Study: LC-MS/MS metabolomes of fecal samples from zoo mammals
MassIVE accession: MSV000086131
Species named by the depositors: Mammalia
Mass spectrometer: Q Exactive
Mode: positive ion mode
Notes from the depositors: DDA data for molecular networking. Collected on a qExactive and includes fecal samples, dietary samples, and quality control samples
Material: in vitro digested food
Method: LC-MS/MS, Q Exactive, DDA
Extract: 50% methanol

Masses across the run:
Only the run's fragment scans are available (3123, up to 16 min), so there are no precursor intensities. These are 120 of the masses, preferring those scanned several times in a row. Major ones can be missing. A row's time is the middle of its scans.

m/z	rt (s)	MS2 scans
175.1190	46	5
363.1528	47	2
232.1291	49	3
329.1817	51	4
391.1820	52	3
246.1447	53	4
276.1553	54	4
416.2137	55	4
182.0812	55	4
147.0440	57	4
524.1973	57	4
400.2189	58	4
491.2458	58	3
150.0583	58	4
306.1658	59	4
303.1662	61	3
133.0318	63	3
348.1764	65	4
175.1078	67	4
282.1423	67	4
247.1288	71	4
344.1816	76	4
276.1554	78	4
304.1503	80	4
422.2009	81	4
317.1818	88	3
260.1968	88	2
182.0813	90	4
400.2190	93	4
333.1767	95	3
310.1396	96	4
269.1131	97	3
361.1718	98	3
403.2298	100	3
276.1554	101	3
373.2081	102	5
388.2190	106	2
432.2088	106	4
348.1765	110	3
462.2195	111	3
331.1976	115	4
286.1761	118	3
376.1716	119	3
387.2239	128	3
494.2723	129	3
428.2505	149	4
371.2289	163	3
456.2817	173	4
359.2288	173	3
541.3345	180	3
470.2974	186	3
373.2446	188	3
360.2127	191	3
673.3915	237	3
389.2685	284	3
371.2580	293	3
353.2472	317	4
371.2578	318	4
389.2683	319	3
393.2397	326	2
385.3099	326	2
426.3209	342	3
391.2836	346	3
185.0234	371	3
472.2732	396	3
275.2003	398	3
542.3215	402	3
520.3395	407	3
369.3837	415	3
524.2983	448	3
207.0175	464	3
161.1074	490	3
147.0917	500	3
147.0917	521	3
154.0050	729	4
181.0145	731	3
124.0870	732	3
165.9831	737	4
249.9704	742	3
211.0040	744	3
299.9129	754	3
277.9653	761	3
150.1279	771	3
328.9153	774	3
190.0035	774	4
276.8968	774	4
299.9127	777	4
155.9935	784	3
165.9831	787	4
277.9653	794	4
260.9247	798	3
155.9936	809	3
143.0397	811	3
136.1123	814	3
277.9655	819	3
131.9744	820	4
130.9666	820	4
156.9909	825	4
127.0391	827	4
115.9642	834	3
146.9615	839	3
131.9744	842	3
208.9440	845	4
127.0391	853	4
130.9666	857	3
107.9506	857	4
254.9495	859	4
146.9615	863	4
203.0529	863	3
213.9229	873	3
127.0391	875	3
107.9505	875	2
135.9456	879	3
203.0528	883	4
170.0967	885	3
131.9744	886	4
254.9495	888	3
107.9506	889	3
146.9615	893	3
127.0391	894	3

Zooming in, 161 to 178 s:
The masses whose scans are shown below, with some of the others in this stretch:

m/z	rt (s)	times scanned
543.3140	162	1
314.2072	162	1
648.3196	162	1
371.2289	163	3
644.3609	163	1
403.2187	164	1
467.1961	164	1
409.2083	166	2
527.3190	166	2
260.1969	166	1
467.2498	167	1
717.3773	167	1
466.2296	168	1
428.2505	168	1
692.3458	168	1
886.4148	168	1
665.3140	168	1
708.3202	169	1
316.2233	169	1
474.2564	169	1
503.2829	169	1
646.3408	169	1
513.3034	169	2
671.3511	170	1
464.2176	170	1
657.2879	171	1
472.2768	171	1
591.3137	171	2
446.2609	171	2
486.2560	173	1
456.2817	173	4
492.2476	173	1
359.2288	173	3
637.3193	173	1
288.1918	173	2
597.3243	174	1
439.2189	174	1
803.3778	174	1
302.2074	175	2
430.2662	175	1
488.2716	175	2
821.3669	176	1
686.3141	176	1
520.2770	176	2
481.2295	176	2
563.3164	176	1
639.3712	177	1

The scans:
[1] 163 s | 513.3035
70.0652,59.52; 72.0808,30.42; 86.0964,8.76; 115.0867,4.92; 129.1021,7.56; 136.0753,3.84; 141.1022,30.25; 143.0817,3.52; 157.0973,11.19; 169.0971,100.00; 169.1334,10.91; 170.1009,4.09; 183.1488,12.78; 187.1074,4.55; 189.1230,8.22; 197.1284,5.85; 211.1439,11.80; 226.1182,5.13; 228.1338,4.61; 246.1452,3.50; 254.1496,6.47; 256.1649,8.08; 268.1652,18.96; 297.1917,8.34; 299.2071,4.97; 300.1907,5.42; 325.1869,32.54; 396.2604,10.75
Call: Likely formula C23H40N6O7 ([M+H]+, ion C23H41N6O7+).
Peak formulas, by exact mass:
  m/z 70.0652 C4H8N+
  m/z 72.0808 C4H10N+
  m/z 86.0964 C5H12N+
  m/z 115.0867 C5H11N2O+
  m/z 129.1021 C6H13N2O+
  m/z 141.1022 C7H13N2O+
  m/z 157.0973 C7H13N2O2+
  m/z 169.0971 C8H13N2O2+
  m/z 169.1334 C9H17N2O+
  m/z 183.1488 C10H19N2O+
  m/z 187.1074 C8H15N2O3+
  m/z 189.1230 C8H17N2O3+
  m/z 197.1284 C10H17N2O2+
  m/z 211.1439 C11H19N2O2+
  m/z 226.1182 C10H16N3O3+
  m/z 228.1338 C10H18N3O3+
  m/z 254.1496 C12H20N3O3+
  m/z 256.1649 C12H22N3O3+
  m/z 268.1652 C13H22N3O3+
  m/z 299.2071 C14H27N4O3+
  m/z 325.1869 C15H25N4O4+ loss of C8H16N2O3
  m/z 396.2604 C19H34N5O4+ loss of C4H7NO3

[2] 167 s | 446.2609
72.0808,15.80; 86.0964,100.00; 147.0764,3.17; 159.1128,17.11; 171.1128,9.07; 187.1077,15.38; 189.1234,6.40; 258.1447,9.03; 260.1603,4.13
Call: Ion formula probably C19H36N5O7+.
Peak formulas, by exact mass:
  m/z 72.0808 C4H10N+
  m/z 86.0964 C5H12N+
  m/z 159.1128 C7H15N2O2+
  m/z 171.1128 C8H15N2O2+
  m/z 187.1077 C8H15N2O3+
  m/z 189.1234 C8H17N2O3+
  m/z 258.1447 C11H20N3O4+ loss of C8H16N2O3
  m/z 260.1603 C11H22N3O4+ loss of C8H14N2O3

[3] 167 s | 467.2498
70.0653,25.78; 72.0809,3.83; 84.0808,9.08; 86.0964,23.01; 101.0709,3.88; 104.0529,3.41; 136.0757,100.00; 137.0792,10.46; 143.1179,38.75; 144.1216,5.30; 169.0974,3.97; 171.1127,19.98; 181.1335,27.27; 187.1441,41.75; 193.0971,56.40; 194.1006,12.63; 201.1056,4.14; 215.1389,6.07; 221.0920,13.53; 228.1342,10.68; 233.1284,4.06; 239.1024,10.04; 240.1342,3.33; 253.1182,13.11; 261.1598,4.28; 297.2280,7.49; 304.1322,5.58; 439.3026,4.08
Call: Likely formula C22H34N4O7 ([M+H]+, ion C22H35N4O7+).
Peak formulas, by exact mass:
  m/z 70.0653 C4H8N+
  m/z 84.0808 C5H10N+
  m/z 86.0964 C5H12N+
  m/z 136.0757 C8H10NO+
  m/z 143.1179 C7H15N2O+
  m/z 171.1127 C8H15N2O2+
  m/z 181.1335 C10H17N2O+
  m/z 187.1441 C9H19N2O2+
  m/z 193.0971 C10H13N2O2+
  m/z 215.1389 C10H19N2O3+
  m/z 221.0920 C11H13N2O3+
  m/z 228.1342 C10H18N3O3+
  m/z 233.1284 C13H17N2O2+
  m/z 239.1024 C11H15N2O4+
  m/z 253.1182 C12H17N2O4+
  m/z 261.1598 C15H21N2O2+
  m/z 297.2280 C15H29N4O2+ loss of C7H6O5
  m/z 304.1322 C20H18NO2+

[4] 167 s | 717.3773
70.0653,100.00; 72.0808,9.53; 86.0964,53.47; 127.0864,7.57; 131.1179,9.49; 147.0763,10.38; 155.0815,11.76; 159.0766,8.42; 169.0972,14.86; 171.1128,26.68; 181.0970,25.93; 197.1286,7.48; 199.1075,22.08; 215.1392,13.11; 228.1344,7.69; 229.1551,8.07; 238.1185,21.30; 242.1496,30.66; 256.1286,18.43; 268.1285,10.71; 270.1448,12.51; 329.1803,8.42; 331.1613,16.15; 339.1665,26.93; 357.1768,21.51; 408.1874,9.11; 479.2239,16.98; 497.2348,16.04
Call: By mass alone: 171.1128 C8H15N2O2+, 169.0972 C8H13N2O2+, 159.0766 C6H11N2O3+, 155.0815 C7H11N2O2+, 147.0763 C5H11N2O3+, 131.1179 C6H15N2O+, 127.0864 C6H11N2O+, 86.0964 C5H12N+, 72.0808 C4H10N+, 70.0653 C4H8N+. Commonly read as 86.0964 (leucine or isoleucine immonium), 70.0653 (proline immonium), though other structures fit.

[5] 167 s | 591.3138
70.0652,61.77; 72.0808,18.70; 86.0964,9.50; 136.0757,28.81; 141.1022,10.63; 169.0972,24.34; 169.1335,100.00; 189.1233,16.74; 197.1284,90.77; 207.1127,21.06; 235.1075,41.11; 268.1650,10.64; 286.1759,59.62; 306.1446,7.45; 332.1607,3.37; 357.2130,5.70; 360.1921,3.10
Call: Likely formula C28H42N6O8 ([M+H]+, ion C28H43N6O8+).
Peak formulas, by exact mass:
  m/z 70.0652 C4H8N+
  m/z 72.0808 C4H10N+
  m/z 86.0964 C5H12N+
  m/z 136.0757 C8H10NO+
  m/z 141.1022 C7H13N2O+
  m/z 169.0972 C8H13N2O2+
  m/z 169.1335 C9H17N2O+
  m/z 189.1233 C8H17N2O3+
  m/z 197.1284 C10H17N2O2+
  m/z 207.1127 C11H15N2O2+
  m/z 235.1075 C12H15N2O3+
  m/z 268.1650 C13H22N3O3+
  m/z 286.1759 C13H24N3O4+
  m/z 306.1446 C15H20N3O4+
  m/z 357.2130 C16H29N4O5+

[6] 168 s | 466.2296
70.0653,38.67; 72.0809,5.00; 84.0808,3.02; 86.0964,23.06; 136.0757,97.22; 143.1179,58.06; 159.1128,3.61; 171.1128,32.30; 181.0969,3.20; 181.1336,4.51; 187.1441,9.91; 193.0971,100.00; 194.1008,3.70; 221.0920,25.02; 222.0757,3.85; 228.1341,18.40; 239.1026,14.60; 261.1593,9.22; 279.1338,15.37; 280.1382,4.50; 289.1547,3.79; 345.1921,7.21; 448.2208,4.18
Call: Likely formula C21H31N5O7 ([M+H]+, ion C21H32N5O7+).
Candidates for C21H31N5O7 [M+H]+, with the chance of each:
  0.12 CC(C)CC(NC(=O)CN)C(=O)NCC(=O)NC(Cc1ccc(O)cc1)C(=O)NCC(=O)O (in silico)
  0.88 something else
Peak formulas, by exact mass:
  m/z 70.0653 C4H8N+
  m/z 72.0809 C4H10N+
  m/z 86.0964 C5H12N+
  m/z 136.0757 C8H10NO+
  m/z 143.1179 C7H15N2O+
  m/z 171.1128 C8H15N2O2+
  m/z 181.1336 C10H17N2O+
  m/z 187.1441 C9H19N2O2+
  m/z 193.0971 C10H13N2O2+
  m/z 221.0920 C11H13N2O3+
  m/z 228.1341 C10H18N3O3+
  m/z 239.1026 C11H15N2O4+
  m/z 261.1593 C15H21N2O2+
  m/z 279.1338 C14H19N2O4+ loss of C7H13N3O3
  m/z 345.1921 C18H25N4O3+ loss of C3H7NO4

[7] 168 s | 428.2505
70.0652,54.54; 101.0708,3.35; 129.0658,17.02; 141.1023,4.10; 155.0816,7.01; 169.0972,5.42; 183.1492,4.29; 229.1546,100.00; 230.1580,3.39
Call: Likely formula C19H33N5O6 ([M+H]+, ion C19H34N5O6+).
Candidates for C19H33N5O6 [M+H]+, with the chance of each:
  0.05 CCC(C)C(NC(=O)C1CCCN1C(=O)C(CCC(N)=O)NC(=O)C(C)N)C(=O)O (in silico)
  0.04 CCC(C)C(NC(=O)C1CCCN1C(=O)C(C)NC(=O)C(N)CCC(N)=O)C(=O)O (in silico)
  0.03 CC(C)CC(NC(=O)C1CCCN1C(=O)C(C)NC(=O)C(N)CCC(N)=O)C(=O)O (in silico)
  0.88 something else
Peak formulas, by exact mass:
  m/z 70.0652 C4H8N+
  m/z 129.0658 C5H9N2O2+
  m/z 141.1023 C7H13N2O+
  m/z 155.0816 C7H11N2O2+
  m/z 169.0972 C8H13N2O2+
  m/z 183.1492 C10H19N2O+
  m/z 229.1546 C11H21N2O3+ loss of C8H13N3O3

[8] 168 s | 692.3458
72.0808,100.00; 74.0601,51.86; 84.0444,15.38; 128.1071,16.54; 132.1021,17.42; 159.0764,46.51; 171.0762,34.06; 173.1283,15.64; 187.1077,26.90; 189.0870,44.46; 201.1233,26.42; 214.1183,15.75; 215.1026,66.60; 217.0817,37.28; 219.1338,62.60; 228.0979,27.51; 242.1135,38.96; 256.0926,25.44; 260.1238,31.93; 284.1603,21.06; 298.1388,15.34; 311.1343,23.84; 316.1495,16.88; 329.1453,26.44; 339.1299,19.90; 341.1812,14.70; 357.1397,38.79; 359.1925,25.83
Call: Likely formula C28H49N7O13 ([M+H]+, ion C28H50N7O13+).
Peak formulas, by exact mass:
  m/z 72.0808 C4H10N+
  m/z 74.0601 C3H8NO+
  m/z 84.0444 C4H6NO+
  m/z 128.1071 C7H14NO+
  m/z 132.1021 C6H14NO2+
  m/z 159.0764 C6H11N2O3+
  m/z 171.0762 C7H11N2O3+
  m/z 173.1283 C8H17N2O2+
  m/z 187.1077 C8H15N2O3+
  m/z 189.0870 C7H13N2O4+
  m/z 201.1233 C9H17N2O3+
  m/z 214.1183 C9H16N3O3+
  m/z 215.1026 C9H15N2O4+
  m/z 217.0817 C8H13N2O5+
  m/z 219.1338 C9H19N2O4+
  m/z 228.0979 C9H14N3O4+
  m/z 242.1135 C10H16N3O4+
  m/z 256.0926 C10H14N3O5+
  m/z 260.1238 C10H18N3O5+
  m/z 284.1603 C13H22N3O4+
  m/z 298.1388 C13H20N3O5+
  m/z 316.1495 C13H22N3O6+
  m/z 329.1453 C13H21N4O6+
  m/z 339.1299 C14H19N4O6+
  m/z 359.1925 C15H27N4O6+

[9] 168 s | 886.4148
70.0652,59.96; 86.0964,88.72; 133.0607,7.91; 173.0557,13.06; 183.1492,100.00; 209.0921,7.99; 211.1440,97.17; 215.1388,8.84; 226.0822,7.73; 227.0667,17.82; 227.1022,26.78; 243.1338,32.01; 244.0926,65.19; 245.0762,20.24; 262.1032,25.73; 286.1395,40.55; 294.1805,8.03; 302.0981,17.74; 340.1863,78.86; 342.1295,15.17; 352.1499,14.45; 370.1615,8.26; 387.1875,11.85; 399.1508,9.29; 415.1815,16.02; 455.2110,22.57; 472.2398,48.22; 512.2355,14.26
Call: Likely formula C37H59N9O16 ([M+H]+, ion C37H60N9O16+).
Peak formulas, by exact mass:
  m/z 70.0652 C4H8N+
  m/z 86.0964 C5H12N+
  m/z 133.0607 C4H9N2O3+
  m/z 173.0557 C6H9N2O4+
  m/z 183.1492 C10H19N2O+
  m/z 209.0921 C10H13N2O3+
  m/z 211.1440 C11H19N2O2+
  m/z 215.1388 C10H19N2O3+
  m/z 226.0822 C9H12N3O4+
  m/z 227.1022 C10H15N2O4+
  m/z 243.1338 C11H19N2O4+
  m/z 244.0926 C9H14N3O5+
  m/z 245.0762 C9H13N2O6+
  m/z 262.1032 C9H16N3O6+
  m/z 286.1395 C12H20N3O5+
  m/z 294.1805 C15H24N3O3+
  m/z 302.0981 C11H16N3O7+
  m/z 340.1863 C16H26N3O5+
  m/z 342.1295 C14H20N3O7+
  m/z 352.1499 C16H22N3O6+
  m/z 387.1875 C16H27N4O7+

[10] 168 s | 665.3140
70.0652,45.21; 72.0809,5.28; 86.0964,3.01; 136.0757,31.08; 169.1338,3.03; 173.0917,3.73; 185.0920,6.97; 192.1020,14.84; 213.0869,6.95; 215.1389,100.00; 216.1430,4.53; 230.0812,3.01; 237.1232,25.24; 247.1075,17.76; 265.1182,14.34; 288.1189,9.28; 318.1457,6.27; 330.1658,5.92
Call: By mass alone: 136.0757 C8H10NO+, 72.0809 C4H10N+, 70.0652 C4H8N+. Commonly read as 136.0757 (tyrosine immonium), 70.0652 (proline immonium), though other structures fit.

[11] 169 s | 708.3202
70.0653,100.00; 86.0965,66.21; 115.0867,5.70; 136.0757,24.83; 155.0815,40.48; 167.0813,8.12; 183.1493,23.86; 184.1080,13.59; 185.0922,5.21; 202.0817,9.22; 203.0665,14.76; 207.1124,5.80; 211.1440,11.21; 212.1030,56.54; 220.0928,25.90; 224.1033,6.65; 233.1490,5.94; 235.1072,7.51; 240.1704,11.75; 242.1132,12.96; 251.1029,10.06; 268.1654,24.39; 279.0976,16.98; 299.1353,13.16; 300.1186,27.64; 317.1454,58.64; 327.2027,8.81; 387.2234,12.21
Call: By mass alone: 167.0813 C8H11N2O2+, 155.0815 C7H11N2O2+, 136.0757 C8H10NO+, 115.0867 C5H11N2O+, 86.0965 C5H12N+, 70.0653 C4H8N+. Commonly read as 136.0757 (tyrosine immonium), 86.0965 (leucine or isoleucine immonium), 70.0653 (proline immonium), though other structures fit.

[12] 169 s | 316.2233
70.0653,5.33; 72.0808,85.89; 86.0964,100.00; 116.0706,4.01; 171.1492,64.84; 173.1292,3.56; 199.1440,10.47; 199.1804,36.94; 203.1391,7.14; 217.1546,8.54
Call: Likely formula C15H29N3O4 ([M+H]+, ion C15H30N3O4+).
Peak formulas, by exact mass:
  m/z 70.0653 C4H8N+
  m/z 72.0808 C4H10N+
  m/z 86.0964 C5H12N+
  m/z 116.0706 C5H10NO2+
  m/z 171.1492 C9H19N2O+ loss of C6H11NO3
  m/z 199.1440 C10H19N2O2+ loss of C5H11NO2
  m/z 199.1804 C11H23N2O+ loss of C4H7NO3
  m/z 203.1391 C9H19N2O3+ loss of C6H11NO
  m/z 217.1546 C10H21N2O3+ loss of C5H9NO

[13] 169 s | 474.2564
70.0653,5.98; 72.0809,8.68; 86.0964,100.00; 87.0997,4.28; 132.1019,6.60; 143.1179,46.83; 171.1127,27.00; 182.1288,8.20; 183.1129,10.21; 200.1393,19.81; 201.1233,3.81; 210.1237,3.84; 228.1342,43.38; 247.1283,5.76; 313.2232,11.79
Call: Likely formula C20H35N5O8 ([M+H]+, ion C20H36N5O8+).
Peak formulas, by exact mass:
  m/z 70.0653 C4H8N+
  m/z 72.0809 C4H10N+
  m/z 86.0964 C5H12N+
  m/z 132.1019 C6H14NO2+
  m/z 143.1179 C7H15N2O+
  m/z 171.1127 C8H15N2O2+
  m/z 182.1288 C9H16N3O+
  m/z 183.1129 C9H15N2O2+
  m/z 200.1393 C9H18N3O2+
  m/z 228.1342 C10H18N3O3+
  m/z 247.1283 C10H19N2O5+
  m/z 313.2232 C15H29N4O3+ loss of C5H7NO5

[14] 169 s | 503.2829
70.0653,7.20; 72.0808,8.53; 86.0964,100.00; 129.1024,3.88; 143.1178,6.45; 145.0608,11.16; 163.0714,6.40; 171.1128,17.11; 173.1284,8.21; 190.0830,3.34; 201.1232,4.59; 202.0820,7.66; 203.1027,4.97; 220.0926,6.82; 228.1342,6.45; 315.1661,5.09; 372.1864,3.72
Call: Likely formula C21H38N6O8 ([M+H]+, ion C21H39N6O8+). A better scan would help confirm this.
Peak formulas, by exact mass:
  m/z 70.0653 C4H8N+
  m/z 72.0808 C4H10N+
  m/z 86.0964 C5H12N+
  m/z 143.1178 C7H15N2O+
  m/z 145.0608 C5H9N2O3+
  m/z 163.0714 C5H11N2O4+
  m/z 171.1128 C8H15N2O2+
  m/z 173.1284 C8H17N2O2+
  m/z 201.1232 C9H17N2O3+
  m/z 202.0820 C7H12N3O4+
  m/z 203.1027 C8H15N2O4+
  m/z 220.0926 C7H14N3O5+
  m/z 228.1342 C10H18N3O3+
  m/z 315.1661 C13H23N4O5+ loss of C8H16N2O3

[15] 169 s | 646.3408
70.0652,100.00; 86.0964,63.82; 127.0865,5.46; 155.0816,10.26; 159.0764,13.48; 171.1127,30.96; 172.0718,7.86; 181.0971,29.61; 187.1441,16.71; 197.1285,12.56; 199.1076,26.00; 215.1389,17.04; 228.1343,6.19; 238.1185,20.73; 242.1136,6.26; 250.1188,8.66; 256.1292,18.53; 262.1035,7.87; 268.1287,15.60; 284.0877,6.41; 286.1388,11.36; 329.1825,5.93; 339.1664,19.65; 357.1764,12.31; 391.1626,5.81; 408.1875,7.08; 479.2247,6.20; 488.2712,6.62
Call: By mass alone: 172.0718 C6H10N3O3+, 171.1127 C8H15N2O2+, 159.0764 C6H11N2O3+, 155.0816 C7H11N2O2+, 127.0865 C6H11N2O+, 86.0964 C5H12N+, 70.0652 C4H8N+. Commonly read as 86.0964 (leucine or isoleucine immonium), 70.0652 (proline immonium), though other structures fit. Candidate ion formulas, none certain: C27H48N7O11+, score 0.25.

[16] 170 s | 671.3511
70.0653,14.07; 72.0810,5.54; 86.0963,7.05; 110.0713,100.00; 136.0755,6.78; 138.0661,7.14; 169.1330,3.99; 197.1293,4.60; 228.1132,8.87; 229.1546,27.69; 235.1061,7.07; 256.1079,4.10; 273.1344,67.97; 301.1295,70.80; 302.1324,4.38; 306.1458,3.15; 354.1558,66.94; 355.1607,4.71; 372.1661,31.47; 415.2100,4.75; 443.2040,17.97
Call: Likely formula C32H46N8O8 ([M+H]+, ion C32H47N8O8+).
Peak formulas, by exact mass:
  m/z 70.0653 C4H8N+
  m/z 72.0810 C4H10N+
  m/z 86.0963 C5H12N+
  m/z 110.0713 C5H8N3+
  m/z 136.0755 C8H10NO+
  m/z 138.0661 C6H8N3O+
  m/z 197.1293 C10H17N2O2+
  m/z 228.1132 C13H14N3O+
  m/z 229.1546 C11H21N2O3+
  m/z 256.1079 C14H14N3O2+
  m/z 273.1344 C14H17N4O2+
  m/z 301.1295 C15H17N4O3+
  m/z 354.1558 C18H20N5O3+
  m/z 443.2040 C21H27N6O5+

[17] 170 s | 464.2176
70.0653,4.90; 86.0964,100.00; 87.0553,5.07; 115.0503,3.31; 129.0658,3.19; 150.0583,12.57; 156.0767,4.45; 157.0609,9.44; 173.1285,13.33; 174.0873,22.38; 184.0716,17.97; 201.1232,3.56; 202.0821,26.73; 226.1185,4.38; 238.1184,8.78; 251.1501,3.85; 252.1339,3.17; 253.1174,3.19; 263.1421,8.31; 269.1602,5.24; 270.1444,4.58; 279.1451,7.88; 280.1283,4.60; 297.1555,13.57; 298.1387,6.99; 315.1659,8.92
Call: Likely formula C18H33N5O7S ([M+H]+, ion C18H34N5O7S+). Likely class: Polypeptides.
Candidates for C18H33N5O7S [M+H]+, with the chance of each:
  0.10 CCC(C)C(NC(=O)C(CO)NC(=O)C(N)CC(N)=O)C(=O)NC(CCSC)C(=O)O (in silico)
  0.06 CSCCC(NC(=O)C(CC(C)C)NC(=O)C(CO)NC(=O)C(N)CC(N)=O)C(=O)O (in silico)
  0.84 something else
Peak formulas, by exact mass:
  m/z 70.0653 C4H8N+
  m/z 86.0964 C5H12N+
  m/z 87.0553 C3H7N2O+
  m/z 150.0583 C5H12NO2S+
  m/z 156.0767 C6H10N3O2+
  m/z 157.0609 C6H9N2O3+
  m/z 173.1285 C8H17N2O2+
  m/z 174.0873 C6H12N3O3+
  m/z 184.0716 C7H10N3O3+
  m/z 202.0821 C7H12N3O4+
  m/z 226.1185 C10H16N3O3+
  m/z 238.1184 C11H16N3O3+
  m/z 263.1421 C11H23N2O3S+
  m/z 270.1444 C12H20N3O4+ loss of C6H14N2O3S
  m/z 279.1451 C13H19N4O3+
  m/z 280.1283 C13H18N3O4+
  m/z 297.1555 C13H21N4O4+ loss of C5H13NO3S
  m/z 298.1387 C13H20N3O5+ loss of C5H14N2O2S
  m/z 315.1659 C13H23N4O5+ loss of C5H11NO2S

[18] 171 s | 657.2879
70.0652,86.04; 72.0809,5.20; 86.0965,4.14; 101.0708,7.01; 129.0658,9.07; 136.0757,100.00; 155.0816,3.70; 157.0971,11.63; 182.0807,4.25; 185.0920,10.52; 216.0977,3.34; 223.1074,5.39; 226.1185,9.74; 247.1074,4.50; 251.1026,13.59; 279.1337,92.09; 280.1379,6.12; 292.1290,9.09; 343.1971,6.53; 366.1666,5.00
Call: Likely formula C31H40N6O10 ([M+H]+, ion C31H41N6O10+).
Candidates for C31H40N6O10 [M+H]+, with the chance of each:
  0.11 CC(O)C(N)C(=O)NC(CC(N)=O)C(=O)NC(Cc1ccc(O)cc1)C(=O)N1CCCC1C(=O)NC(Cc1ccc(O)cc1)C(=O)O (in silico)
  0.03 NC(=O)CCC(NC(=O)C1CCCN1C(=O)C(N)Cc1ccc(O)cc1)C(=O)NC(CO)C(=O)NC(Cc1ccc(O)cc1)C(=O)O (in silico)
  0.86 something else
Peak formulas, by exact mass:
  m/z 70.0652 C4H8N+
  m/z 72.0809 C4H10N+
  m/z 86.0965 C5H12N+
  m/z 101.0708 C4H9N2O+
  m/z 129.0658 C5H9N2O2+
  m/z 136.0757 C8H10NO+
  m/z 157.0971 C7H13N2O2+
  m/z 182.0807 C9H12NO3+
  m/z 185.0920 C8H13N2O3+
  m/z 223.1074 C11H15N2O3+
  m/z 226.1185 C10H16N3O3+
  m/z 247.1074 C13H15N2O3+
  m/z 251.1026 C12H15N2O4+
  m/z 279.1337 C14H19N2O4+
  m/z 292.1290 C14H18N3O4+
  m/z 366.1666 C17H24N3O6+

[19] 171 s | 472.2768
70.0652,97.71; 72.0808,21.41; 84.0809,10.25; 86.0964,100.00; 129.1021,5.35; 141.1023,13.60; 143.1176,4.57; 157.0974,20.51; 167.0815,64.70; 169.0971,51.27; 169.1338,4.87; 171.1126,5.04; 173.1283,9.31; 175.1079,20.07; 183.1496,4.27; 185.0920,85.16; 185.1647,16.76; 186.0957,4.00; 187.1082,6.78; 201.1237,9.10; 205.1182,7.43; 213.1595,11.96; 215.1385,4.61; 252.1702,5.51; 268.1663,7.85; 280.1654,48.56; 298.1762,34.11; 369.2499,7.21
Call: Likely formula C21H37N5O7 ([M+H]+, ion C21H38N5O7+). Likely class: Polypeptides.
Candidates for C21H37N5O7 [M+H]+, with the chance of each:
  0.10 CCC(C)C(NC(=O)C(CO)NC(=O)C1CCCN1)C(=O)NC(C(=O)NCC(=O)O)C(C)C (in silico)
  0.03 CC(C)CC(NC(=O)C(CO)NC(=O)C1CCCN1)C(=O)NC(C(=O)NCC(=O)O)C(C)C (in silico)
  0.87 something else
Peak formulas, by exact mass:
  m/z 70.0652 C4H8N+
  m/z 72.0808 C4H10N+
  m/z 84.0809 C5H10N+
  m/z 86.0964 C5H12N+
  m/z 129.1021 C6H13N2O+
  m/z 141.1023 C7H13N2O+
  m/z 143.1176 C7H15N2O+
  m/z 157.0974 C7H13N2O2+
  m/z 167.0815 C8H11N2O2+
  m/z 169.0971 C8H13N2O2+
  m/z 169.1338 C9H17N2O+
  m/z 171.1126 C8H15N2O2+
  m/z 173.1283 C8H17N2O2+
  m/z 175.1079 C7H15N2O3+
  m/z 183.1496 C10H19N2O+
  m/z 185.0920 C8H13N2O3+
  m/z 185.1647 C10H21N2O+
  m/z 187.1082 C8H15N2O3+
  m/z 201.1237 C9H17N2O3+
  m/z 205.1182 C8H17N2O4+
  m/z 213.1595 C11H21N2O2+
  m/z 215.1385 C10H19N2O3+
  m/z 252.1702 C13H22N3O2+
  m/z 268.1663 C13H22N3O3+
  m/z 280.1654 C14H22N3O3+ loss of C7H16N2O4
  m/z 298.1762 C14H24N3O4+ loss of C7H14N2O3
  m/z 369.2499 C18H33N4O4+ loss of C3H5NO3

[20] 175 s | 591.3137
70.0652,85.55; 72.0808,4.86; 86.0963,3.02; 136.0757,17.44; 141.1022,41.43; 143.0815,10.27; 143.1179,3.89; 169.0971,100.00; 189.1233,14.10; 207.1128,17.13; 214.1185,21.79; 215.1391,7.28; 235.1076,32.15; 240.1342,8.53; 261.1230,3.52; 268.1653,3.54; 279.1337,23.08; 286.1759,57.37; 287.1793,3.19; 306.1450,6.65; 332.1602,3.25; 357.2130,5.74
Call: Likely formula C28H42N6O8 ([M+H]+, ion C28H43N6O8+).
Candidates for C28H42N6O8 [M+H]+, with the chance of each:
  0.14 CC(NC(=O)C(N)Cc1ccc(O)cc1)C(=O)NC(C)C(=O)N1CCCC1C(=O)NC(C)C(=O)NC(C(=O)O)C(C)C (in silico)
  0.86 something else
Peak formulas, by exact mass:
  m/z 70.0652 C4H8N+
  m/z 72.0808 C4H10N+
  m/z 136.0757 C8H10NO+
  m/z 141.1022 C7H13N2O+
  m/z 143.0815 C6H11N2O2+
  m/z 169.0971 C8H13N2O2+
  m/z 189.1233 C8H17N2O3+
  m/z 207.1128 C11H15N2O2+
  m/z 214.1185 C9H16N3O3+
  m/z 215.1391 C10H19N2O3+
  m/z 235.1076 C12H15N2O3+
  m/z 240.1342 C11H18N3O3+
  m/z 279.1337 C14H19N2O4+
  m/z 286.1759 C13H24N3O4+
  m/z 306.1450 C15H20N3O4+
  m/z 357.2130 C16H29N4O5+

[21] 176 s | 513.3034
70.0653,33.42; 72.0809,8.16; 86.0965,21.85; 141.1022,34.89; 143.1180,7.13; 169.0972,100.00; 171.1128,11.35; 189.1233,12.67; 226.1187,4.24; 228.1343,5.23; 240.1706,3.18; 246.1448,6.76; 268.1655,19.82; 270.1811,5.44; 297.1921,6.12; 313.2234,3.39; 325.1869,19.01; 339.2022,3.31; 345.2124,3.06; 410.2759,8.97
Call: [M+H]+ of C23H40N6O7; a weak lead is CC(C)CC(N)C(=O)NCC(=O)NC(C)C(=O)N1CCCC1C(=O)NC(C(=O)NCC(=O)O)C(C)C or something close to it. Likely class: Polypeptides.
Peak formulas, by exact mass:
  m/z 70.0653 C4H8N+
  m/z 72.0809 C4H10N+
  m/z 86.0965 C5H12N+
  m/z 141.1022 C7H13N2O+
  m/z 143.1180 C7H15N2O+
  m/z 169.0972 C8H13N2O2+
  m/z 171.1128 C8H15N2O2+
  m/z 189.1233 C8H17N2O3+
  m/z 226.1187 C10H16N3O3+
  m/z 228.1343 C10H18N3O3+
  m/z 246.1448 C10H20N3O4+
  m/z 268.1655 C13H22N3O3+
  m/z 270.1811 C13H24N3O3+
  m/z 297.1921 C14H25N4O3+
  m/z 325.1869 C15H25N4O4+ loss of C8H16N2O3
  m/z 410.2759 C20H36N5O4+ loss of C3H5NO3

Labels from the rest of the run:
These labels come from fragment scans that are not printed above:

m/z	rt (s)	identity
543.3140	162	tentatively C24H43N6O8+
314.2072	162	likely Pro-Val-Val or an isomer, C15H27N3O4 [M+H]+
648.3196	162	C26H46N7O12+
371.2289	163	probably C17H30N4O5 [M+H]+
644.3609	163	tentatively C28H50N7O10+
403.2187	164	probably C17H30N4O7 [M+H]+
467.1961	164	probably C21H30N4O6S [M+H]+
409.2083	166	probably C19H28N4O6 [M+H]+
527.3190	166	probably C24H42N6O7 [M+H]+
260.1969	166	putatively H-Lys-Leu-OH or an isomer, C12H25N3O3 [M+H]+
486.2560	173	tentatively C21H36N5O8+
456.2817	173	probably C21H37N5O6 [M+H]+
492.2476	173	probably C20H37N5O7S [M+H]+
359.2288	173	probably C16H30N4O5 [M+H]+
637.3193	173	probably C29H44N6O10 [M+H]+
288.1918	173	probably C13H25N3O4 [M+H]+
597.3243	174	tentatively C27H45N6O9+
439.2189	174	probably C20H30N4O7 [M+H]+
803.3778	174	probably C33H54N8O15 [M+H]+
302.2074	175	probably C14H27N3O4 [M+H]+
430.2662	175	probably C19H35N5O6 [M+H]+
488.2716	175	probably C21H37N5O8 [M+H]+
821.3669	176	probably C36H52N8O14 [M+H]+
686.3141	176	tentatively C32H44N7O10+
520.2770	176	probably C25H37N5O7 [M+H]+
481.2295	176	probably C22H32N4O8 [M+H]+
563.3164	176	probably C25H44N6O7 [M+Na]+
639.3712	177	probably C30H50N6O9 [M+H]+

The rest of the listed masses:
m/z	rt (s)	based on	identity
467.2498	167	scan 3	probably C22H34N4O7 [M+H]+
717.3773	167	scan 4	no label
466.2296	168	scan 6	probably C21H31N5O7 [M+H]+
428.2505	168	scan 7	probably C19H33N5O6 [M+H]+
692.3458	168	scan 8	probably C28H49N7O13 [M+H]+
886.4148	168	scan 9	probably C37H59N9O16 [M+H]+
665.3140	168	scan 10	no label
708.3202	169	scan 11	no label
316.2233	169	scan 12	probably C15H29N3O4 [M+H]+
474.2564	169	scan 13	probably C20H35N5O8 [M+H]+
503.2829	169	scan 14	probably C21H38N6O8 [M+H]+
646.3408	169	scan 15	no label
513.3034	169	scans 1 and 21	tentatively CC(C)CC(N)C(=O)NCC(=O)NC(C)C(=O)N1CCCC1C(=O)NC(C(=O)NCC(=O)O)C(C)C or an isomer, C23H40N6O7 [M+H]+
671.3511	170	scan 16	probably C32H46N8O8 [M+H]+
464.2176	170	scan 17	probably C18H33N5O7S [M+H]+
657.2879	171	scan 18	probably C31H40N6O10 [M+H]+
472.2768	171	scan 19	probably C21H37N5O7 [M+H]+
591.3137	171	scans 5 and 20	probably C28H42N6O8 [M+H]+
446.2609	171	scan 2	tentatively C19H36N5O7+